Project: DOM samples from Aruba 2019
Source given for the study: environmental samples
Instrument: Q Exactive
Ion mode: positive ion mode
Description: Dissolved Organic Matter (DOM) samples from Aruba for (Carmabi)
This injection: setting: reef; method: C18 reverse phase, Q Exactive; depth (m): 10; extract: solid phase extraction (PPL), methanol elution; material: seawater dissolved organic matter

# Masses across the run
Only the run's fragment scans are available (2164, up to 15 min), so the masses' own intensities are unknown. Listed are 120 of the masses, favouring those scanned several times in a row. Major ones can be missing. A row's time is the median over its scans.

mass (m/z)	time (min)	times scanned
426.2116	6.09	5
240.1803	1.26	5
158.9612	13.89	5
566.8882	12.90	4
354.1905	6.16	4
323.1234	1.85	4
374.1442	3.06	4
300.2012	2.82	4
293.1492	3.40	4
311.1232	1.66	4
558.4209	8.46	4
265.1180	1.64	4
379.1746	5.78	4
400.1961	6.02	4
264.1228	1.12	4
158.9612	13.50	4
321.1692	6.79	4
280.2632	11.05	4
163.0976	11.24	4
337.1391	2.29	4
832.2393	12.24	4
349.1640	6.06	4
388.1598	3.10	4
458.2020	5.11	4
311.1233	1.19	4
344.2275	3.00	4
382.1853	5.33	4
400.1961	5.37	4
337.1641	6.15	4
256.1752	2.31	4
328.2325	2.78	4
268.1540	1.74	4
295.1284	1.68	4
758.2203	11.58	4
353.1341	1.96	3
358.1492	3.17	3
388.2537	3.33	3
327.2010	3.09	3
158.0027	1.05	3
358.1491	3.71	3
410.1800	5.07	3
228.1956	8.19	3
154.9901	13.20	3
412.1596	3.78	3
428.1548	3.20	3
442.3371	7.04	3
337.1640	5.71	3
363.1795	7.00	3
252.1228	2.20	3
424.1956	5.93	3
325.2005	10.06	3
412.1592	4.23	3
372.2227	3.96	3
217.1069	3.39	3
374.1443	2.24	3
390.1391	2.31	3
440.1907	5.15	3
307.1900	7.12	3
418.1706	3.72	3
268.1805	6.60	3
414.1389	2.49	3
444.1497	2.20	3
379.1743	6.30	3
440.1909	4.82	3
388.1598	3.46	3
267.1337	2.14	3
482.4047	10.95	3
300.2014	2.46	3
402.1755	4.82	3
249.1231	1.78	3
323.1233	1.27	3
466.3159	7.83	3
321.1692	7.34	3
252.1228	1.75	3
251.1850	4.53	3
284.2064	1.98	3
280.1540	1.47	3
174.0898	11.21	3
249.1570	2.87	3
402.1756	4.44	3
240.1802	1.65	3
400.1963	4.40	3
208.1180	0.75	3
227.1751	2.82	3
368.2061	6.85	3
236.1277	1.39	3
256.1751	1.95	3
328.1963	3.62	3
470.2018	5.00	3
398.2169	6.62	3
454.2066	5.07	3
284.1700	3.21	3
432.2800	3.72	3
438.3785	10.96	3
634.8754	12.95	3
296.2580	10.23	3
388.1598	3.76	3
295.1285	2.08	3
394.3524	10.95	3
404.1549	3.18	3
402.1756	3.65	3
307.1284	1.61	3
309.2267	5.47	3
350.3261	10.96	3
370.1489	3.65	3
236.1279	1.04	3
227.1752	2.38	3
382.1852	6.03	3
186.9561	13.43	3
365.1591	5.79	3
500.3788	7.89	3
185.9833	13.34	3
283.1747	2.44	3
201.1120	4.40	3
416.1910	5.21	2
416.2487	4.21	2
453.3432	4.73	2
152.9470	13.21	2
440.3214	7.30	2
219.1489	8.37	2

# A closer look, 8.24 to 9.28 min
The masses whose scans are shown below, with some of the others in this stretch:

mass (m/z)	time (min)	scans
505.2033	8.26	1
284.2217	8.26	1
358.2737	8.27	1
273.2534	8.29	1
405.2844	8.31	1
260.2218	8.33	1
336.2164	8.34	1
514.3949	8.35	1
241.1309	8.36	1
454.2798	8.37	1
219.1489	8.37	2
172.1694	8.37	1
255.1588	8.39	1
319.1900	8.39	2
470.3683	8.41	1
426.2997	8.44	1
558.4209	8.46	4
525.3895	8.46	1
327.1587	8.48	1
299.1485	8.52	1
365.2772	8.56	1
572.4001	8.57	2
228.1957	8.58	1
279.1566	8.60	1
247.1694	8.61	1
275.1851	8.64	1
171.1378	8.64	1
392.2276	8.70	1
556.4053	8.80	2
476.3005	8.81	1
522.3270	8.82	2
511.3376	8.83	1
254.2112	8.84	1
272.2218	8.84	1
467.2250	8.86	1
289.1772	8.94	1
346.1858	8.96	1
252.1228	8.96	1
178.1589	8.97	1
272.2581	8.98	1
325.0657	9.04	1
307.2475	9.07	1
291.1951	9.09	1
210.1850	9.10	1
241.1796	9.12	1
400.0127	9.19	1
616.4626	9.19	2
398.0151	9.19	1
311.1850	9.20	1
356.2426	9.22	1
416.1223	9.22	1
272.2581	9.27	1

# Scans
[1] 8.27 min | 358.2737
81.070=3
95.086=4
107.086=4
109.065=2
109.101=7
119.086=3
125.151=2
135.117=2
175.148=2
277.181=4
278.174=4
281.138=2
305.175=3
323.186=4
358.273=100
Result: The ion is C23H36NO2+. (p = 0.91)

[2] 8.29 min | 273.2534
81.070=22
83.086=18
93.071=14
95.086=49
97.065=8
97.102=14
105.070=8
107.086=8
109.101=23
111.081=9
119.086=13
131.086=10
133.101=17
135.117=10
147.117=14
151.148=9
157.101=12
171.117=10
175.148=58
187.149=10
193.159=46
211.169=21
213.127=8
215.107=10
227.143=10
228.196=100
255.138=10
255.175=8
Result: Neutral losses: C2H7N to 228.196. Fragments with one fitting formula: 97.102 C7H13+, 83.086 C6H11+. Tentative formulas, best first: C15H33N2O2+, score 0.31. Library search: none.

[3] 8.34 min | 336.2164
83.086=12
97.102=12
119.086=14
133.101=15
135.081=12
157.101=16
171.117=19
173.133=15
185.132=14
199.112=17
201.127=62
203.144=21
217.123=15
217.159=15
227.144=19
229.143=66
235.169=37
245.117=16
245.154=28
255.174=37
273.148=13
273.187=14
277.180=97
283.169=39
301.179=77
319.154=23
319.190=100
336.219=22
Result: C19H30NO4+; most likely C19H26O4 as [M+NH4]+. No structure assigned. (p = 0.94)

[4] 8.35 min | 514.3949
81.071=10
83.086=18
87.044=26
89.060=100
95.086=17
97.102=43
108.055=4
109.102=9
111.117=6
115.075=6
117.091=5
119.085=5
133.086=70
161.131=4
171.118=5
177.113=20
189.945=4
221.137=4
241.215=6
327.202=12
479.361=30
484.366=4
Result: Assigned ions: 133.086 C6H13O3+, 97.102 C7H13+, 89.060 C4H9O2+. C25H56NO9+; most likely C25H52O9 as [M+NH4]+. No structure assigned. (p = 0.97).
Chance of each structure for C25H52O9 [M+NH4]+: CCCCCCCCCC(O)COCCOCCOCCOCCOCCOCCOCCO: 0.19 | OCCCCCCCCCCCOCCOCCOCCOCCOCCOCCOCCO (in silico): 0.15 | not listed: 0.66

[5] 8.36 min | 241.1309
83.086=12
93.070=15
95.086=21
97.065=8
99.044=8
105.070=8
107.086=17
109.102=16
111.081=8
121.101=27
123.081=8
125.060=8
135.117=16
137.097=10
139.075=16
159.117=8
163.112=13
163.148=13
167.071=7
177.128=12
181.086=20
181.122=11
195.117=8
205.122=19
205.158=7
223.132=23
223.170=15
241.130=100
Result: Fragments with one fitting formula: 135.117 C10H15+, 121.101 C9H13+, 109.102 C8H13+, 107.086 C8H11+, 95.086 C7H11+. No confident formula. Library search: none.

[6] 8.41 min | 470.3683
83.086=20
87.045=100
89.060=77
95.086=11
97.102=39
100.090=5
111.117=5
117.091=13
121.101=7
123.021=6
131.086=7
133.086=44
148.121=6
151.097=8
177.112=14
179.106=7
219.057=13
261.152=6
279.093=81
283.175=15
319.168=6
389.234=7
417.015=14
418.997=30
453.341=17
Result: Assigned product ions: 89.060 C4H9O2+, 87.045 C4H7O2+. Tentative composition C23H52NO8+. (p = 0.58).
Chance of each structure for C23H48O8 [M+NH4]+: CCCCCCCCCOCCOCCOCCOCCOCCOCCOCCO: 0.14 | not listed: 0.86

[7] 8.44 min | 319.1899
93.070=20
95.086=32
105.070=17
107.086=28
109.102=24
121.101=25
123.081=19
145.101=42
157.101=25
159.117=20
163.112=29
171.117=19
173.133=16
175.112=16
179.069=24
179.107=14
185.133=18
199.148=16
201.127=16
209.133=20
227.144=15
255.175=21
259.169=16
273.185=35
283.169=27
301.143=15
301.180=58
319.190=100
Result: Comes out with scan 3, and together they fit one molecule, C19H26O4, as [M+NH4]+ there and [M+H]+ here. So this ion is probably C19H27O4+.

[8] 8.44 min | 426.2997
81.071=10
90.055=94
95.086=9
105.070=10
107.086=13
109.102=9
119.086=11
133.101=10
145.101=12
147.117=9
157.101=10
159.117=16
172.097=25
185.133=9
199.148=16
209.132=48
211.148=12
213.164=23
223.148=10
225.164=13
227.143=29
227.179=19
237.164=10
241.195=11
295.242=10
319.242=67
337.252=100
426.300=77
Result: Assigned product ions: 337.252 C24H33O+, 90.055 C3H8NO2+. Level 3: related to the [M+H-2H2O]+ ion of Ala-DCA, CC(NC(=O)CCC(C)C1CCC2C3CCC4CC(O)CCC4(C)C3CC(O)C12C)C(=O)O, with -H2 (-2.0157 Da). That gives C27H40NO3+. The link is tentative.

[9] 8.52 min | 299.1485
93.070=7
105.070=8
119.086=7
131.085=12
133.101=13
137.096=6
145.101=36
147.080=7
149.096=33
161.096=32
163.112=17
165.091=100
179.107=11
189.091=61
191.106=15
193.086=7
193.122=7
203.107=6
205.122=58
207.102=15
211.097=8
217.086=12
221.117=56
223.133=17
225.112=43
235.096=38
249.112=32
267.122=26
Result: C15H23O6+; most likely C15H22O6 as [M+H]+. No structure assigned. (p = 0.97)

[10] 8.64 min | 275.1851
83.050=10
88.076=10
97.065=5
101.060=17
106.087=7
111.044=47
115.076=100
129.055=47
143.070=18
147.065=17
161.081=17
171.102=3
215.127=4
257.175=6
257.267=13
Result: Assigned ions: 129.055 C6H9O3+, 115.076 C6H11O2+, 111.044 C6H7O2+. C14H27O5+; most likely C14H26O5 as [M+H]+. No structure assigned. (p = 0.97)

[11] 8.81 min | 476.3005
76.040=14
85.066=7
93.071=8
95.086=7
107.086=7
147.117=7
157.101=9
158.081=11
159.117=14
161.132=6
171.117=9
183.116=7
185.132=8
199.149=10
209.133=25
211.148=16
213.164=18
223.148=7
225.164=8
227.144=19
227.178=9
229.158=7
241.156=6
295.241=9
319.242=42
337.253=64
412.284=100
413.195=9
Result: Fragments: 412.284 C26H38NO3+, 337.253 C24H33O+. The ion is C27H42NO6+. (p = 1.00)

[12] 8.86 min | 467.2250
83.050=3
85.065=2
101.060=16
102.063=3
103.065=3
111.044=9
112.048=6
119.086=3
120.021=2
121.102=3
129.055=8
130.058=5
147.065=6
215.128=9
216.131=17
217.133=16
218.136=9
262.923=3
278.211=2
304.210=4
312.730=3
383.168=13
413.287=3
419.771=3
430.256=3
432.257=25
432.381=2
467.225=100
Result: Fragments with one fitting formula: 129.055 C6H9O3+, 121.102 C9H13+, 119.086 C9H11+, 111.044 C6H7O2+, 101.060 C5H9O2+. No confident formula. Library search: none.

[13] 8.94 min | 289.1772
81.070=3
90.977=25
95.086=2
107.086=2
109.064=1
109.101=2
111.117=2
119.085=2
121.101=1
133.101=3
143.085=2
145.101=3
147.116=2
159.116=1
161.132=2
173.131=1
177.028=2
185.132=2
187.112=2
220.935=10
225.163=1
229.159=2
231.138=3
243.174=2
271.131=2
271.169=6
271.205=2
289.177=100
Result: The ion is C16H26NaO3+. This ion alone may not settle the call.

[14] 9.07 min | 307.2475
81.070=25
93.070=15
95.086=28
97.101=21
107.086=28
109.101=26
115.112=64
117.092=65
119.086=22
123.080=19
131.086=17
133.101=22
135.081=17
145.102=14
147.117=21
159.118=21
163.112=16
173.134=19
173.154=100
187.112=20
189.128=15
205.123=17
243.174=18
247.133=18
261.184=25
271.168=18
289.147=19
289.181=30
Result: Assigned ions: 173.154 C10H21O2+, 117.092 C6H13O2+, 115.112 C7H15O+. C16H35O5+; most likely C16H34O5 as [M+H]+. No structure assigned. (p = 0.95).
Chance of each structure for C16H34O5 [M+H]+: CCCCOCC(C)OCC(C)OCC(C)OCC(C)O: 0.09 | 2-[2-[2-(2-butoxypropoxy)propoxy]propoxy]propan-1-ol, CCCCOC(C)COC(C)COC(C)COC(C)CO: 0.03 | not listed: 0.88

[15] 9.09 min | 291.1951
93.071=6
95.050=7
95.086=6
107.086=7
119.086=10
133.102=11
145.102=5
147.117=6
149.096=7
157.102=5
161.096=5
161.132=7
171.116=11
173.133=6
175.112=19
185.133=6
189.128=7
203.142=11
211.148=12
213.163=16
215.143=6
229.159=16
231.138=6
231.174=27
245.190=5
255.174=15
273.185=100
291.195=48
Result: Assigned product ions: 273.185 C18H25O2+, 231.174 C16H23O+, 213.163 C16H21+, 175.112 C12H15O+. C18H27O3+; most likely C18H26O3 as [M+H]+. No structure assigned. (p = 0.97)

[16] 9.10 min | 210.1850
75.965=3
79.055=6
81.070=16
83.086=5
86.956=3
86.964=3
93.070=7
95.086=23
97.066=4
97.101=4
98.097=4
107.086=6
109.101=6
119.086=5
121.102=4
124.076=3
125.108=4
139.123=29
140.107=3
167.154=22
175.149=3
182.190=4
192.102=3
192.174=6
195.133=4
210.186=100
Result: Neutral losses: H2O to 192.174, CO to 182.190, H2O + NH3 to 175.149. Assigned ions: 95.086 C7H11+, 81.070 C6H9+. The ion is C13H24NO+. (p = 1.00)

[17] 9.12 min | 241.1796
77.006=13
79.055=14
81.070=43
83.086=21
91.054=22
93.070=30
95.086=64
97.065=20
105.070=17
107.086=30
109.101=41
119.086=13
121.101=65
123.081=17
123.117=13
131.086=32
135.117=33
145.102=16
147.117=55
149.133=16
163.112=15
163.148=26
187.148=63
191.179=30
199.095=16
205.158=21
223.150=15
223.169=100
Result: C14H25O3+; most likely C14H24O3 as [M+H]+. No structure assigned. (p = 0.77)

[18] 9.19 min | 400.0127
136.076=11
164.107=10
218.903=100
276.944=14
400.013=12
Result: Tentative composition C17H18BrClNO3+. What was isolated is the M+2 isotope of that ion.

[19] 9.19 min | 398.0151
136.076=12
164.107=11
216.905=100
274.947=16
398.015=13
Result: Assigned ions: 274.947 C10H9BrClO2+, 216.905 C7H3BrClO+, 136.076 C8H10NO+. C17H18BrClNO3+; most likely C17H17BrClNO3 as [M+H]+. No structure assigned. (p = 0.98)

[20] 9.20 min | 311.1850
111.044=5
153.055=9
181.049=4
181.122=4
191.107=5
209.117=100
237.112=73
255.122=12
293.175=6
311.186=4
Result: Neutral losses: C4H8 to 255.122. Tentative composition C17H27O5+. (p = 0.83)

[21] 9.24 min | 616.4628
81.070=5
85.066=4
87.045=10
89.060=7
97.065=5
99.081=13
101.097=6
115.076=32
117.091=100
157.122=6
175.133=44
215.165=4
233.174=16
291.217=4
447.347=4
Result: Fragments: 233.174 C12H25O4+, 175.133 C9H19O3+, 117.091 C6H13O2+, 115.076 C6H11O2+, 99.081 C6H11O+, 87.045 C4H7O2+. PPG (10), CC(O)COC(C)COC(C)COC(C)COC(C)COC(C)COC(C)COC(C)COC(C)COC(C)CO or a close isomer (C30H62O11, [M+NH4]+). (p = 0.94).
Chance of each structure for C30H62O11 [M+NH4]+: PPG (10), CC(O)COC(C)COC(C)COC(C)COC(C)COC(C)COC(C)COC(C)COC(C)COC(C)CO: 0.47 | CC(O)COC(C)COC(C)COC(C)COC(C)COCC(C)OCC(C)OCC(C)OCC(C)OCC(C)O: 0.10 | not listed: 0.43

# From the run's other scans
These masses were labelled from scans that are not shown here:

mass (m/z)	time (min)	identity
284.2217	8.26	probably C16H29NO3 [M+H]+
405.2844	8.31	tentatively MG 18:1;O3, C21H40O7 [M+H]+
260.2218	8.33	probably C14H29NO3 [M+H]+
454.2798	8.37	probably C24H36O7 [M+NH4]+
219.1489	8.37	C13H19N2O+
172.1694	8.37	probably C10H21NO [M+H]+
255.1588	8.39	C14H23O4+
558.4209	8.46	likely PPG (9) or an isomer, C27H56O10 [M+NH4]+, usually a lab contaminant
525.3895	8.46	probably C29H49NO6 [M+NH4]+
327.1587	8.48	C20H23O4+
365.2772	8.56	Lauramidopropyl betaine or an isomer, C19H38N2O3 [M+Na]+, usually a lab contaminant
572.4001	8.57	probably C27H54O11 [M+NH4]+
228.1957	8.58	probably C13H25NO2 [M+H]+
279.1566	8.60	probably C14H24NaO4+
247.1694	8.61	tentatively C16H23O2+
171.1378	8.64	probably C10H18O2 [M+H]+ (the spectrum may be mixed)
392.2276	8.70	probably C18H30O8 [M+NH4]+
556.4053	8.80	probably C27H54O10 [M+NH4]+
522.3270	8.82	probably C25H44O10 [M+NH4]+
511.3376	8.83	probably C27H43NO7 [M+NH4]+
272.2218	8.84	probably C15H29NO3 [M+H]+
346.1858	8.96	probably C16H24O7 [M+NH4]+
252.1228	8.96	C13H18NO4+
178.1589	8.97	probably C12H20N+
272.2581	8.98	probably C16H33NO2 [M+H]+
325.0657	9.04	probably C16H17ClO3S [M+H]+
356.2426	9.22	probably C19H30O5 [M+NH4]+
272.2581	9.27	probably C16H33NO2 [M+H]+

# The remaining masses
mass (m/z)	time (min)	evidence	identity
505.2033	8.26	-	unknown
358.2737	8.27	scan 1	C23H36NO2+
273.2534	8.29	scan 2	unknown
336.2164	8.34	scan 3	probably C19H26O4 [M+NH4]+
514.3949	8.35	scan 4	probably C25H52O9 [M+NH4]+
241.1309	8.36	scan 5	unknown
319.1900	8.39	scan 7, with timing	probably [M+H]+ of the molecule that gives 336.2164 (C19H26O4)
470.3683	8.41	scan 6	tentatively C23H52NO8+
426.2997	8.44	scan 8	C27H40NO3+
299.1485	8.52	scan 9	probably C15H22O6 [M+H]+
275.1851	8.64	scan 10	probably C14H26O5 [M+H]+
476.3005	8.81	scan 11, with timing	probably [M+H-H2O]+ of the molecule that gives 511.3376 (C27H43NO7)
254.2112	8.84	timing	probably [M+H-H2O]+ of the molecule that gives 272.2218 (C15H29NO3)
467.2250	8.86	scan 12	unknown
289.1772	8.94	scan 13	probably C16H26NaO3+
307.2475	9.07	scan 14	probably C16H34O5 [M+H]+
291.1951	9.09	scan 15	probably C18H26O3 [M+H]+
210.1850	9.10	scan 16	C13H24NO+
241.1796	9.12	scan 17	probably C14H24O3 [M+H]+
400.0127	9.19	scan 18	perhaps an isotope peak of C17H18BrClNO3+
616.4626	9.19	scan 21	PPG (10) or an isomer, C30H62O11 [M+NH4]+, usually a lab contaminant
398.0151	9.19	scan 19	probably C17H17BrClNO3 [M+H]+
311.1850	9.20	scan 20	tentatively C17H27O5+
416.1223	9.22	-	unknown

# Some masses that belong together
- At 8.34 min, 2 masses probably come from one molecule, C19H26O4: 336.2164 [M+NH4]+ and 319.1900 [M+H]+.
- At 8.83 min, 2 masses probably come from one molecule, C27H43NO7: 511.3376 [M+NH4]+ and 476.3005 [M+H-H2O]+.
- At 8.84 min, 2 masses probably come from one molecule, C15H29NO3: 272.2218 [M+H]+ and 254.2112 [M+H-H2O]+.